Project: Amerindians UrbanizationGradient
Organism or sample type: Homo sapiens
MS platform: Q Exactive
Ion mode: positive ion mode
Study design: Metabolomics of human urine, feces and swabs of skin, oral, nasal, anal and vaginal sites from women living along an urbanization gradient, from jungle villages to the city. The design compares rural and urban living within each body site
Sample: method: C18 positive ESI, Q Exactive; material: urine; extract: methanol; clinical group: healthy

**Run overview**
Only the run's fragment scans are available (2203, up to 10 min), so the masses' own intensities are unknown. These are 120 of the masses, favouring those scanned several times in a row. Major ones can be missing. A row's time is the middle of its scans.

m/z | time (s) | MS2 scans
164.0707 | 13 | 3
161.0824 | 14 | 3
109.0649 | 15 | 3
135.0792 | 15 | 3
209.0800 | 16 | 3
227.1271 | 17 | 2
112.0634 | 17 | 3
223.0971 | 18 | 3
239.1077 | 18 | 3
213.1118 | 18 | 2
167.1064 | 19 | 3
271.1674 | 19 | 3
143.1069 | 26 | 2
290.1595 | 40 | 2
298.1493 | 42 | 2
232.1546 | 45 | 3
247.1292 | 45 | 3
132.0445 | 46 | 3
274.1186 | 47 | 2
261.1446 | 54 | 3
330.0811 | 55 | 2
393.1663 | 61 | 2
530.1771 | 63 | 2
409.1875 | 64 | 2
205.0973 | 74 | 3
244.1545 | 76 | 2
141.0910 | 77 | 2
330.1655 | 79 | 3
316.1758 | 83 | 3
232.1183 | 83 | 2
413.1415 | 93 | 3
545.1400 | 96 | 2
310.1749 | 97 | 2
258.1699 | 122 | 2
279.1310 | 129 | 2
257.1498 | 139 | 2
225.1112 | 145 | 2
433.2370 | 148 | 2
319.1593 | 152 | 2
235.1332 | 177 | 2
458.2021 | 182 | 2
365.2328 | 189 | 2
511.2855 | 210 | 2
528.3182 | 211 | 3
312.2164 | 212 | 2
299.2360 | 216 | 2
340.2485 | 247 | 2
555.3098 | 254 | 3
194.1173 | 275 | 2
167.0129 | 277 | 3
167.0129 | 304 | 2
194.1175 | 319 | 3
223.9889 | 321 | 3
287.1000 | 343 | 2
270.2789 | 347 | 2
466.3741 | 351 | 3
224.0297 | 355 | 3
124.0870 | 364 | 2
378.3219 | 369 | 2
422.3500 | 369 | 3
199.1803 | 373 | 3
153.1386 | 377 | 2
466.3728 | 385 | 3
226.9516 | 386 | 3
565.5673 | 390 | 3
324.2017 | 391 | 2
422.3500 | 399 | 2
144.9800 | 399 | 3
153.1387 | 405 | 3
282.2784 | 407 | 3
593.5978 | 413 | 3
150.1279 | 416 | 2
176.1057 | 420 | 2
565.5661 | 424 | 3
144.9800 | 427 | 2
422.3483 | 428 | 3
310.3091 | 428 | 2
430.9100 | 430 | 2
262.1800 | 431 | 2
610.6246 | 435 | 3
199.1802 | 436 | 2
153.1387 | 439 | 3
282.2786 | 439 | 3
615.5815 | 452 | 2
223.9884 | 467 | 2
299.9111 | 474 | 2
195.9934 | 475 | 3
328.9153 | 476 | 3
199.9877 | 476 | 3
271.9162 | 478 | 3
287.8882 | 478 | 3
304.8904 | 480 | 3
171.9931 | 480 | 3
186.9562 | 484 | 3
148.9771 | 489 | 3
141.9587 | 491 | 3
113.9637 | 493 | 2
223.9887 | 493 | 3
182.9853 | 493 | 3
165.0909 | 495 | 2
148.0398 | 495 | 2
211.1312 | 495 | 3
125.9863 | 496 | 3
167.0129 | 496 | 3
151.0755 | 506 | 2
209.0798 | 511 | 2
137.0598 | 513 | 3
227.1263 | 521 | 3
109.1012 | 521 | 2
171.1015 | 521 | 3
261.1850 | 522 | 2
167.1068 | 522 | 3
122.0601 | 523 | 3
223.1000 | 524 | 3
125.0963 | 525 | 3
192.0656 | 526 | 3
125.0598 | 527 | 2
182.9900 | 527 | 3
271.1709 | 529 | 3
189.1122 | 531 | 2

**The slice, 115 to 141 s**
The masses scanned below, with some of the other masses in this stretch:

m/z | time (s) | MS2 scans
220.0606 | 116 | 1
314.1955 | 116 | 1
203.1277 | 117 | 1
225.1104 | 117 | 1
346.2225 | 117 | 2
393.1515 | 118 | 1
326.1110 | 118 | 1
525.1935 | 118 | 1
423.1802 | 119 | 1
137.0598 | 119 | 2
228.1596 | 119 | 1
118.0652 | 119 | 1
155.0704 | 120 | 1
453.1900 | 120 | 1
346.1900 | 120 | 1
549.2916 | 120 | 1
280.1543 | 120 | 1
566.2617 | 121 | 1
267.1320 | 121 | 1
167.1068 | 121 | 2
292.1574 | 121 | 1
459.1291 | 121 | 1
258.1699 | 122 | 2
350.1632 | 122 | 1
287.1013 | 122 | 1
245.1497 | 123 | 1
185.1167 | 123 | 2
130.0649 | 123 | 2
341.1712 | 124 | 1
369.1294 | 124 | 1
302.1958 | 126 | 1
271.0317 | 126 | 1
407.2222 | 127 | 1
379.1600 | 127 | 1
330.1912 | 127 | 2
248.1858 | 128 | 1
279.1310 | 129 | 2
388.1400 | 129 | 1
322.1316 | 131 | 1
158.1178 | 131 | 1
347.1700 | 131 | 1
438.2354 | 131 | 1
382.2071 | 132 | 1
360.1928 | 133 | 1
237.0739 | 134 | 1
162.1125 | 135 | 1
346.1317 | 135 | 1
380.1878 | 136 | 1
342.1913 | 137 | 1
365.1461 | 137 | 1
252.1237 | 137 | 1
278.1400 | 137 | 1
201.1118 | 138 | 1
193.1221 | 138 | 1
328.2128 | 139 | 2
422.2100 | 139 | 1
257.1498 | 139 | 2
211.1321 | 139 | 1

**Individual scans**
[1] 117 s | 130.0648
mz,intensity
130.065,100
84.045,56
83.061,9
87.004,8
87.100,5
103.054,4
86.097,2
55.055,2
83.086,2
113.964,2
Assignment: Best ion formula, uncertain: C9H8N+. This ion alone may not settle the call.

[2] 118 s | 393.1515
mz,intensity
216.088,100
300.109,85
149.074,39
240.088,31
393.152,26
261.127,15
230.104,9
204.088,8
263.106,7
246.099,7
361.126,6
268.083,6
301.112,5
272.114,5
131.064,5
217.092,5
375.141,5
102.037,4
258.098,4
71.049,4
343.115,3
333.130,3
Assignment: [M+H]+ of C16H20N6O6; best candidate, uncertain: COC(=O)NC(C(=O)OC)C(O)Cc1c(C)nc2n(C)c3nc[nH]c3c(=O)n12. Confidence 0.65. Likely class: Carboxylic acids and derivatives.
Peak formulas, by exact mass:
- 393.152 = C16H21N6O6+ precursor
- 375.141 = C16H19N6O5+
- 361.126 = C15H17N6O5+
- 300.109 = C14H14N5O3+
- 230.104 = C11H12N5O+
- 216.088 = C10H10N5O+
- 204.088 = C9H10N5O+
Structure candidates for C16H20N6O6 [M+H]+, most likely first:
- 0.65 COC(=O)NC(C(=O)OC)C(O)Cc1c(C)nc2n(C)c3nc[nH]c3c(=O)n12
- 0.03 COC(=O)NC(CC(O)c1c(C)nc2n(C)c3nc[nH]c3c(=O)n12)C(=O)OC (in silico)
- 0.32 something else

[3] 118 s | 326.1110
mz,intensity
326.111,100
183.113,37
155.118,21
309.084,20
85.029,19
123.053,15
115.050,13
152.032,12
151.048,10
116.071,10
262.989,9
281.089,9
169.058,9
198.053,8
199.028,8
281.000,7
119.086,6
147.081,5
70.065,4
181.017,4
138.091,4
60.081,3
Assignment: C15H17N3NaO4+; most likely C15H17N3O4 as [M+Na]+. No structure assigned. Confidence 0.90. Likely class: Carboxylic acids and derivatives. A better scan would help confirm this.
Peak formulas, by exact mass:
- 326.111 = C15H17N3NaO4+ precursor
- 309.084 = C15H14N2NaO4+
- 281.089 = C14H14N2NaO3+
- 198.053 = C10H9NNaO2+
- 183.113 = C9H15N2O2+
- 169.058 = C5H10N2NaO3+
- 152.032 = C5H7NNaO3+
- 151.048 = C5H8N2NaO2+
- 147.081 = C10H11O+
- 138.091 = C8H12NO+
- 123.053 = C4H8N2NaO+
- 119.086 = C9H11+
- 116.071 = C5H10NO2+
- 115.050 = C4H7N2O2+
- 85.029 = C4H5O2+
- 70.065 = C4H8N+
- 60.081 = C3H10N+
Structure candidates for C15H17N3O4 [M+Na]+, most likely first:
- 0.32 indol-3-ylacetylglutamine, NC(=O)CCC(NC(=O)Cc1c[nH]c2ccccc12)C(=O)O
- 0.68 something else

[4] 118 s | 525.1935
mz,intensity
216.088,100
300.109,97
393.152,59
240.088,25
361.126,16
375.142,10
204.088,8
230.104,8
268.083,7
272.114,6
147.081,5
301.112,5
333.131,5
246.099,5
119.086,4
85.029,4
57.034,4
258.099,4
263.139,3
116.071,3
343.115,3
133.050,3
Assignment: [M+H]+ of C21H28N6O10; best candidate, uncertain: COC(=O)NC(C(=O)OC)C(O)Cc1c(C)nc2n(C)c3c(ncn3C3OC(CO)C(O)C3O)c(=O)n12. Confidence 0.59. Likely class: Purine nucleosides.
Peak formulas, by exact mass:
- 393.152 = C16H21N6O6+
- 246.099 = C11H12N5O2+
- 230.104 = C11H12N5O+
- 216.088 = C10H10N5O+
- 204.088 = C9H10N5O+
- 147.081 = C10H11O+
- 119.086 = C9H11+
- 85.029 = C4H5O2+
- 57.034 = C3H5O+
Structure candidates for C21H28N6O10 [M+H]+, most likely first:
- 0.59 COC(=O)NC(C(=O)OC)C(O)Cc1c(C)nc2n(C)c3c(ncn3C3OC(CO)C(O)C3O)c(=O)n12
- 0.41 something else

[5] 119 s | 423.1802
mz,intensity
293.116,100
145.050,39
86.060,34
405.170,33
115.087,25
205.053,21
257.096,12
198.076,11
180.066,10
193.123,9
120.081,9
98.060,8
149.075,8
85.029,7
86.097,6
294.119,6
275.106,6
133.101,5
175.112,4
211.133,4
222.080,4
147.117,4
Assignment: [M+H]+ of C17H30N2O8S; best candidate, uncertain: CC(C)(CO)C(O)C(=O)NCCC(=O)NCCSC(=O)CC(O)CCC(=O)O. Confidence 0.65.
Peak formulas, by exact mass:
- 405.170 = C17H29N2O7S+
- 293.116 = C11H21N2O5S+
- 275.106 = C11H19N2O4S+
- 257.096 = C11H17N2O3S+
- 211.133 = C12H19O3+
- 205.053 = C8H13O4S+
- 198.076 = C9H12NO4+
- 193.123 = C12H17O2+
- 180.066 = C9H10NO3+
- 175.112 = C12H15O+
- 149.075 = C5H13N2OS+
- 145.050 = C6H9O4+
- 133.101 = C10H13+
- 120.081 = C8H10N+
- 115.087 = C5H11N2O+
- 98.060 = C5H8NO+
- 86.097 = C5H12N+
- 86.060 = C4H8NO+
- 85.029 = C4H5O2+
Structure candidates for C17H30N2O8S [M+H]+, most likely first:
- 0.65 CC(C)(CO)C(O)C(=O)NCCC(=O)NCCSC(=O)CC(O)CCC(=O)O
- 0.35 something else

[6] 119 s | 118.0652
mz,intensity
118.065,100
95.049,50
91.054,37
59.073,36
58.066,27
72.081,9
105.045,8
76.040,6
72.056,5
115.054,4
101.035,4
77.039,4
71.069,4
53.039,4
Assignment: The ion is C8H8N+.

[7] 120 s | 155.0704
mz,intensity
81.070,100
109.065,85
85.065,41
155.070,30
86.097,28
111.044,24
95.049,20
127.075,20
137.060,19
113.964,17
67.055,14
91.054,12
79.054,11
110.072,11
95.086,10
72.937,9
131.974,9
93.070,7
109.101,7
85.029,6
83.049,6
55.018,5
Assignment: Mass differences fit CO to 127.075, CH2O2 to 109.065, C2H4O2 to 95.049, C2H2O3 to 81.070. Low-mass fragments fit 127.075 C7H11O2+, 111.044 C6H7O2+, 109.065 C7H9O+, 95.086 C7H11+, 95.049 C6H7O+, 93.070 C7H9+, 91.054 C7H7+, 85.065 C5H9O+, 85.029 C4H5O2+, 83.049 C5H7O+, 81.070 C6H9+, 79.054 C6H7+, 67.055 C5H7+, 55.018 C3H3O+.

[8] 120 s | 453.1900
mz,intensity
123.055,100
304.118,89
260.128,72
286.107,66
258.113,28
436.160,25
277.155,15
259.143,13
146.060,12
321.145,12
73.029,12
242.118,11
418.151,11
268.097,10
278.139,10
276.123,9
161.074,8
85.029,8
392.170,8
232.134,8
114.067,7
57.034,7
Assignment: Formula candidates: C18H33N2O9S+, score 0.82. If C18H33N2O9S+: fragments: 321.145 C16H21N2O5+, 304.118 C16H18NO5+, 286.107 C16H16NO4+, 278.139 C15H20NO4+, 277.155 C15H21N2O3+, 276.123 C15H18NO4+, 260.128 C15H18NO3+, 259.143 C15H19N2O2+, 258.113 C15H16NO3+, 242.118 C15H16NO2+, 232.134 C14H18NO2+, 161.074 C6H13N2OS+, 146.060 C9H8NO+, 123.055 C6H7N2O+, 85.029 C4H5O2+, 73.029 C3H5O2+, 57.034 C3H5O+.

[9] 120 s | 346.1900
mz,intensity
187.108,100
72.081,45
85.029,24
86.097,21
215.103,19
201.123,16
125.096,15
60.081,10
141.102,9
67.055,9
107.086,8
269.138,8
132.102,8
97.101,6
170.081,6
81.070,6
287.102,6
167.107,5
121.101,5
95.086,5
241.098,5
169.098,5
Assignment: Low-mass fragments fit 170.081 C8H12NO3+, 141.102 C7H13N2O+, 132.102 C6H14NO2+, 125.096 C8H13O+, 107.086 C8H11+, 97.101 C7H13+, 86.097 C5H12N+, 85.029 C4H5O2+, 81.070 C6H9+, 72.081 C4H10N+, 67.055 C5H7+, 60.081 C3H10N+. Often a marker: 86.097 (leucine or isoleucine immonium), 85.029 (the acylcarnitine marker); isomers are possible.

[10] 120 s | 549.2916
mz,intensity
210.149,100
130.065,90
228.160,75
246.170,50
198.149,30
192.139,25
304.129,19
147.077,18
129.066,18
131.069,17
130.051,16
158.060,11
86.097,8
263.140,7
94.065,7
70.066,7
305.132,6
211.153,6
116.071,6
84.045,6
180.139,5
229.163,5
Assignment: Low-mass fragments fit 147.077 C5H11N2O3+, 130.065 C9H8N+, 129.066 C5H9N2O2+, 116.071 C5H10NO2+, 94.065 C6H8N+, 86.097 C5H12N+, 84.045 C4H6NO+, 70.066 C4H8N+. Often a marker: 130.065 (indole methylene); isomers are possible. Formula candidates: C27H41N4O8+, score 0.11.

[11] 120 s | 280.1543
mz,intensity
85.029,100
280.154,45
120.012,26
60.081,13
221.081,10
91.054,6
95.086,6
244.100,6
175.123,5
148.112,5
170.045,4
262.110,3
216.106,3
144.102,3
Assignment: Best ion formula, uncertain: C15H22NO4+. Confidence 0.82. Likely class: Fatty Acyls.
Peak formulas, by exact mass:
- 280.154 = C15H22NO4+ precursor
- 221.081 = C12H13O4+
- 170.045 = C7H8NO4+
- 148.112 = C10H14N+
- 95.086 = C7H11+
- 91.054 = C7H7+
- 85.029 = C4H5O2+
- 60.081 = C3H10N+

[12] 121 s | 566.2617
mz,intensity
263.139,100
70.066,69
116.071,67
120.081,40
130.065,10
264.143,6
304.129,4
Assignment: Best ion formula, uncertain: C29H36N5O7+. Confidence 0.77.
Peak formulas, by exact mass:
- 263.139 = C14H19N2O3+
- 130.065 = C9H8N+
- 120.081 = C8H10N+
- 116.071 = C5H10NO2+
- 70.066 = C4H8N+

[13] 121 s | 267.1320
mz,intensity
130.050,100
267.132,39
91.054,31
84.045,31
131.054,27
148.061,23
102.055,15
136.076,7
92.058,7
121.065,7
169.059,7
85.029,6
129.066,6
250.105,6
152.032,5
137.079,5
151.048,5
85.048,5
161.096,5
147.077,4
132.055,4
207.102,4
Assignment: C11H20N2NaO4+; most likely C11H20N2O4 as [M+Na]+. No structure assigned. Confidence 0.96. Likely class: Carboxylic acids and derivatives.
Peak formulas, by exact mass:
- 267.132 = C11H20N2NaO4+ precursor
- 250.105 = C11H17NNaO4+
- 169.059 = C5H10N2NaO3+
- 152.032 = C5H7NNaO3+
- 151.048 = C5H8N2NaO2+
- 148.061 = C5H10NO4+
- 147.077 = C5H11N2O3+
- 136.076 = C8H10NO+
- 130.050 = C5H8NO3+
- 129.066 = C5H9N2O2+
- 121.065 = C8H9O+
- 102.055 = C4H8NO2+
- 91.054 = C7H7+
- 85.029 = C4H5O2+
- 84.045 = C4H6NO+
Structure candidates for C11H20N2O4 [M+Na]+, most likely first:
- 0.11 hexanoylglutamine, CCCCCC(=O)NC(CCC(N)=O)C(=O)O
- 0.05 isocaproylglutamine, CC(C)CCC(=O)NC(CCC(N)=O)C(=O)O
- 0.84 something else

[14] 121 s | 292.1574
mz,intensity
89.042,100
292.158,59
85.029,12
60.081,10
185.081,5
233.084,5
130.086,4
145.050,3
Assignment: Best ion formula, uncertain: C13H26NO4S+. A better scan would help confirm this. Confidence 0.77.
Peak formulas, by exact mass:
- 292.158 = C13H26NO4S+ precursor
- 233.084 = C10H17O4S+
- 185.081 = C9H13O4+
- 130.086 = C6H12NO2+
- 89.042 = C4H9S+
- 85.029 = C4H5O2+
- 60.081 = C3H10N+

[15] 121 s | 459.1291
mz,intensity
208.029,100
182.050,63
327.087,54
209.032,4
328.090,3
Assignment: Likely CSc1nc(NC(=O)NC(C(=O)O)C(C)O)c2ncn(C3OC(CO)C(O)C3O)c2n1 (C16H22N6O8S, [M+H]+). Confidence 0.74. Likely class: Purine nucleosides.
Peak formulas, by exact mass:
- 327.087 = C11H15N6O4S+ (piece *n1cnc2c(NC(=O)NC(C(=O)O)C(C)O)nc(SC)nc21)
- 208.029 = C7H6N5OS+
- 182.050 = C6H8N5S+
Structure candidates for C16H22N6O8S [M+H]+, most likely first:
- 0.74 CSc1nc(NC(=O)NC(C(=O)O)C(C)O)c2ncn(C3OC(CO)C(O)C3O)c2n1
- 0.26 something else

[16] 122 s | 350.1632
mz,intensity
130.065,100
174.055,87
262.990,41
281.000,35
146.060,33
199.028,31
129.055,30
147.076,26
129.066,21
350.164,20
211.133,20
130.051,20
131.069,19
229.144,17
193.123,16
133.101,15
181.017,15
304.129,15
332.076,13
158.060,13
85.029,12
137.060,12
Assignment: Low-mass fragments fit 147.076 C5H11N2O3+, 133.101 C10H13+, 130.065 C9H8N+, 130.051 C5H8NO3+, 129.066 C5H9N2O2+, 129.055 C6H9O3+, 85.029 C4H5O2+. Often a marker: 130.065 (indole methylene); isomers are possible.

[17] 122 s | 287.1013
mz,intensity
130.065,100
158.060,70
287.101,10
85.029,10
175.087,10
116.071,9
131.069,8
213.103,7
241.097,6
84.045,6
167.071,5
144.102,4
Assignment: Formula candidates: C15H15N2O4+, score 0.61. The first would be C15H14N2O4 as [M+H]+. If C15H15N2O4+: fragments: 241.097 C14H13N2O2+, 213.103 C13H13N2O+, 175.087 C10H11N2O+, 167.071 C9H11O3+, 158.060 C10H8NO+, 130.065 C9H8N+, 116.071 C5H10NO2+, 85.029 C4H5O2+, 84.045 C4H6NO+.

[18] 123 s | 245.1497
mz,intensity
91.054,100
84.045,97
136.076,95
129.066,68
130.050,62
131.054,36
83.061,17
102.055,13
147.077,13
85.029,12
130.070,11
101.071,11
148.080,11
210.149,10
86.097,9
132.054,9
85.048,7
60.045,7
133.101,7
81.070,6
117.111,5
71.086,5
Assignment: Appears at about the same time as scan 13, and the two masses fit one molecule, C11H20N2O4, as [M+Na]+ there and [M+H]+ here. [M+H]+ of C11H20N2O4; a weak lead is hexanoylglutamine, CCCCCC(=O)NC(CCC(N)=O)C(=O)O or something close to it. Confidence 0.53. Likely class: Carboxylic acids and derivatives.
Peak formulas, by exact mass:
- 147.077 = C5H11N2O3+
- 136.076 = C8H10NO+
- 133.101 = C10H13+
- 130.050 = C5H8NO3+
- 129.066 = C5H9N2O2+
- 102.055 = C4H8NO2+
- 101.071 = C4H9N2O+
- 91.054 = C7H7+
- 86.097 = C5H12N+
- 85.029 = C4H5O2+
- 84.045 = C4H6NO+
- 83.061 = C4H7N2+
- 81.070 = C6H9+
- 71.086 = C5H11+
- 60.045 = C2H6NO+
Structure candidates for C11H20N2O4 [M+H]+, most likely first:
- 0.09 hexanoylglutamine, CCCCCC(=O)NC(CCC(N)=O)C(=O)O
- 0.03 isocaproylglutamine, CC(C)CCC(=O)NC(CCC(N)=O)C(=O)O
- 0.88 something else

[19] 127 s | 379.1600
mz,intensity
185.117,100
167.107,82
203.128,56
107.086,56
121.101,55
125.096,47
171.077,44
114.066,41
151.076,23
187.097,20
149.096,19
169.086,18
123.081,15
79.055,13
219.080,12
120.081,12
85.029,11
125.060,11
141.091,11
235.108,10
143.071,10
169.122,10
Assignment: Mass differences fit C6H8O6 to 203.128. Low-mass fragments fit 171.077 C7H11N2O3+, 149.096 C10H13O+, 143.071 C7H11O3+, 141.091 C8H13O2+, 125.096 C8H13O+, 125.060 C7H9O2+, 123.081 C8H11O+, 121.101 C9H13+, 120.081 C8H10N+, 114.066 C4H8N3O+, 107.086 C8H11+, 85.029 C4H5O2+, 79.055 C6H7+.

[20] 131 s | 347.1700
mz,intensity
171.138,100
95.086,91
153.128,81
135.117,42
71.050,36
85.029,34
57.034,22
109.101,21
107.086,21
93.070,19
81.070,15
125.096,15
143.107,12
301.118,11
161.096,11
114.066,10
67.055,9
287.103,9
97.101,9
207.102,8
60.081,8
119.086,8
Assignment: C16H27O8+; most likely C16H26O8 as [M+H]+. No structure assigned. Confidence 0.84.
Peak formulas, by exact mass:
- 171.138 = C10H19O2+
- 161.096 = C11H13O+
- 153.128 = C10H17O+
- 143.107 = C8H15O2+
- 135.117 = C10H15+
- 125.096 = C8H13O+
- 119.086 = C9H11+
- 109.101 = C8H13+
- 107.086 = C8H11+
- 97.101 = C7H13+
- 95.086 = C7H11+
- 93.070 = C7H9+
- 85.029 = C4H5O2+
- 81.070 = C6H9+
- 71.050 = C4H7O+
- 67.055 = C5H7+
- 57.034 = C3H5O+

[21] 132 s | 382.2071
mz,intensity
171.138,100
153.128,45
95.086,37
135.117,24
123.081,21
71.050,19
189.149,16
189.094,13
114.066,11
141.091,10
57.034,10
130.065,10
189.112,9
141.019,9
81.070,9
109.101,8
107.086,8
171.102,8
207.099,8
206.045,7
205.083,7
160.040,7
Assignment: Best ion formula, uncertain: C16H32NO9+. Confidence 0.61.
Peak formulas, by exact mass:
- 206.045 = C10H8NO4+
- 189.149 = C10H21O3+
- 189.112 = C9H17O4+
- 171.138 = C10H19O2+
- 171.102 = C9H15O3+
- 160.040 = C9H6NO2+
- 153.128 = C10H17O+
- 141.091 = C8H13O2+
- 141.019 = C6H5O4+
- 135.117 = C10H15+
- 123.081 = C8H11O+
- 109.101 = C8H13+
- 107.086 = C8H11+
- 95.086 = C7H11+
- 81.070 = C6H9+
- 71.050 = C4H7O+
- 57.034 = C3H5O+

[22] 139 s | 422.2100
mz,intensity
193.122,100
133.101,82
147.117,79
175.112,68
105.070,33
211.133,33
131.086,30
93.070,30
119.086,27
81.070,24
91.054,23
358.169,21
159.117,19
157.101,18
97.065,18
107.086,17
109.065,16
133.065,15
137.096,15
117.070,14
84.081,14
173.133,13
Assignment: Low-mass fragments fit 173.133 C13H17+, 159.117 C12H15+, 157.101 C12H13+, 147.117 C11H15+, 137.096 C9H13O+, 133.101 C10H13+, 131.086 C10H11+, 119.086 C9H11+, 117.070 C9H9+, 109.065 C7H9O+, 107.086 C8H11+, 105.070 C8H9+, 97.065 C6H9O+, 93.070 C7H9+, 91.054 C7H7+, 84.081 C5H10N+, 81.070 C6H9+. Often a marker: 91.054 (benzyl or tropylium); isomers are possible.

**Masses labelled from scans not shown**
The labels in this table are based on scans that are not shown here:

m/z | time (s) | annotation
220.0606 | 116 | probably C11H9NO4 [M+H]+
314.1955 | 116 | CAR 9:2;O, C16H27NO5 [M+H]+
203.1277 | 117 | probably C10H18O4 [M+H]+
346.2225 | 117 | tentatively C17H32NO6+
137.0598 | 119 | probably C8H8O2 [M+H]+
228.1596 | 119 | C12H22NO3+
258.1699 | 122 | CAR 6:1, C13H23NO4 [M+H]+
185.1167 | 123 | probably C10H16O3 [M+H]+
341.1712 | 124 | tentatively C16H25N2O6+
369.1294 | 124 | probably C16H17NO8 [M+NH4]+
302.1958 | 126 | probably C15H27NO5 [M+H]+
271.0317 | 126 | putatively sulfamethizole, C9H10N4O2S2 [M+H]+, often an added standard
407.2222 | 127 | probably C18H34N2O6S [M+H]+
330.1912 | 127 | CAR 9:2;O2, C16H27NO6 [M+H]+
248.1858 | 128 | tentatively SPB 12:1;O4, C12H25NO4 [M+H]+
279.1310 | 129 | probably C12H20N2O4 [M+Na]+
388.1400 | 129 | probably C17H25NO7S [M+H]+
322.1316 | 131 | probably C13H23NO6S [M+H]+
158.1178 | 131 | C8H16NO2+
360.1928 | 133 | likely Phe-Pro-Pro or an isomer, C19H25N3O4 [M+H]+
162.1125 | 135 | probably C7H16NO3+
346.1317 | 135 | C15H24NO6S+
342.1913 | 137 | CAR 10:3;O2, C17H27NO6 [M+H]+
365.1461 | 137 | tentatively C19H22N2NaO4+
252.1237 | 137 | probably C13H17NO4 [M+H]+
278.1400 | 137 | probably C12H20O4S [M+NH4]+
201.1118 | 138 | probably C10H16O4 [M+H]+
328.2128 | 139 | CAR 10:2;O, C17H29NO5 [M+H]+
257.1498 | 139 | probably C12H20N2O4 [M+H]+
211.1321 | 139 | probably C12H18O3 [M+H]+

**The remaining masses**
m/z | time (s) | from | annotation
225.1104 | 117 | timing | probably [M+Na]+ of the molecule that gives 203.1277 (C10H18O4)
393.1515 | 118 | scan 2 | tentatively COC(=O)NC(C(=O)OC)C(O)Cc1c(C)nc2n(C)c3nc[nH]c3c(=O)n12, C16H20N6O6 [M+H]+
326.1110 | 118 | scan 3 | probably C15H17N3O4 [M+Na]+
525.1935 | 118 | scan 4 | tentatively COC(=O)NC(C(=O)OC)C(O)Cc1c(C)nc2n(C)c3c(ncn3C3OC(CO)C(O)C3O)c(=O)n12, C21H28N6O10 [M+H]+
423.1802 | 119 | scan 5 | tentatively CC(C)(CO)C(O)C(=O)NCCC(=O)NCCSC(=O)CC(O)CCC(=O)O, C17H30N2O8S [M+H]+
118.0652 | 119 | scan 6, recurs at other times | probably C8H8N+ (perhaps background, or a peak's tail)
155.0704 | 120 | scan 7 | unknown
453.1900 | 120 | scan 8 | unknown
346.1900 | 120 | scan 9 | unknown
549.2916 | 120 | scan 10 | unknown
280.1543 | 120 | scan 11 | tentatively C15H22NO4+
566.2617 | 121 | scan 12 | tentatively C29H36N5O7+
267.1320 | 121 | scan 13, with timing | probably [M+Na]+ of the molecule that gives 245.1497 (tentatively hexanoylglutamine or an isomer)
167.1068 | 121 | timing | probably [M+H-H2O]+ of the molecule that gives 185.1167 (C10H16O3)
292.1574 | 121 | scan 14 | tentatively C13H26NO4S+
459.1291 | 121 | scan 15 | likely CSc1nc(NC(=O)NC(C(=O)O)C(C)O)c2ncn(C3OC(CO)C(O)C3O)c2n1, C16H22N6O8S [M+H]+
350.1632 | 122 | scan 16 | unknown
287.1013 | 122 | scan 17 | unknown
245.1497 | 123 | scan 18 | tentatively hexanoylglutamine or an isomer, C11H20N2O4 [M+H]+
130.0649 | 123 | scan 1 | tentatively C9H8N+
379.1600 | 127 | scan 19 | unknown
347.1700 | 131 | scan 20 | probably C16H26O8 [M+H]+
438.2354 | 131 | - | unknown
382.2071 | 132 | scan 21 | tentatively C16H32NO9+
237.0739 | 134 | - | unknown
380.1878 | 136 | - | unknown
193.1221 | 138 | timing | probably [M+H-H2O]+ of the molecule that gives 211.1321 (C12H18O3)
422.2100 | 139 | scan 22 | unknown

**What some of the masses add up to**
- At 117 s, 2 masses probably come from one molecule, C10H18O4: 203.1277 [M+H]+ and 225.1104 [M+Na]+.
- At 123 s, 2 masses probably come from one molecule, tentatively hexanoylglutamine or an isomer (C11H20N2O4): 245.1497 [M+H]+ and 267.1320 [M+Na]+.
- At 123 s, 2 masses probably come from one molecule, C10H16O3: 185.1167 [M+H]+ and 167.1068 [M+H-H2O]+.
- At 139 s, 2 masses probably come from one molecule, C12H18O3: 211.1321 [M+H]+ and 193.1221 [M+H-H2O]+.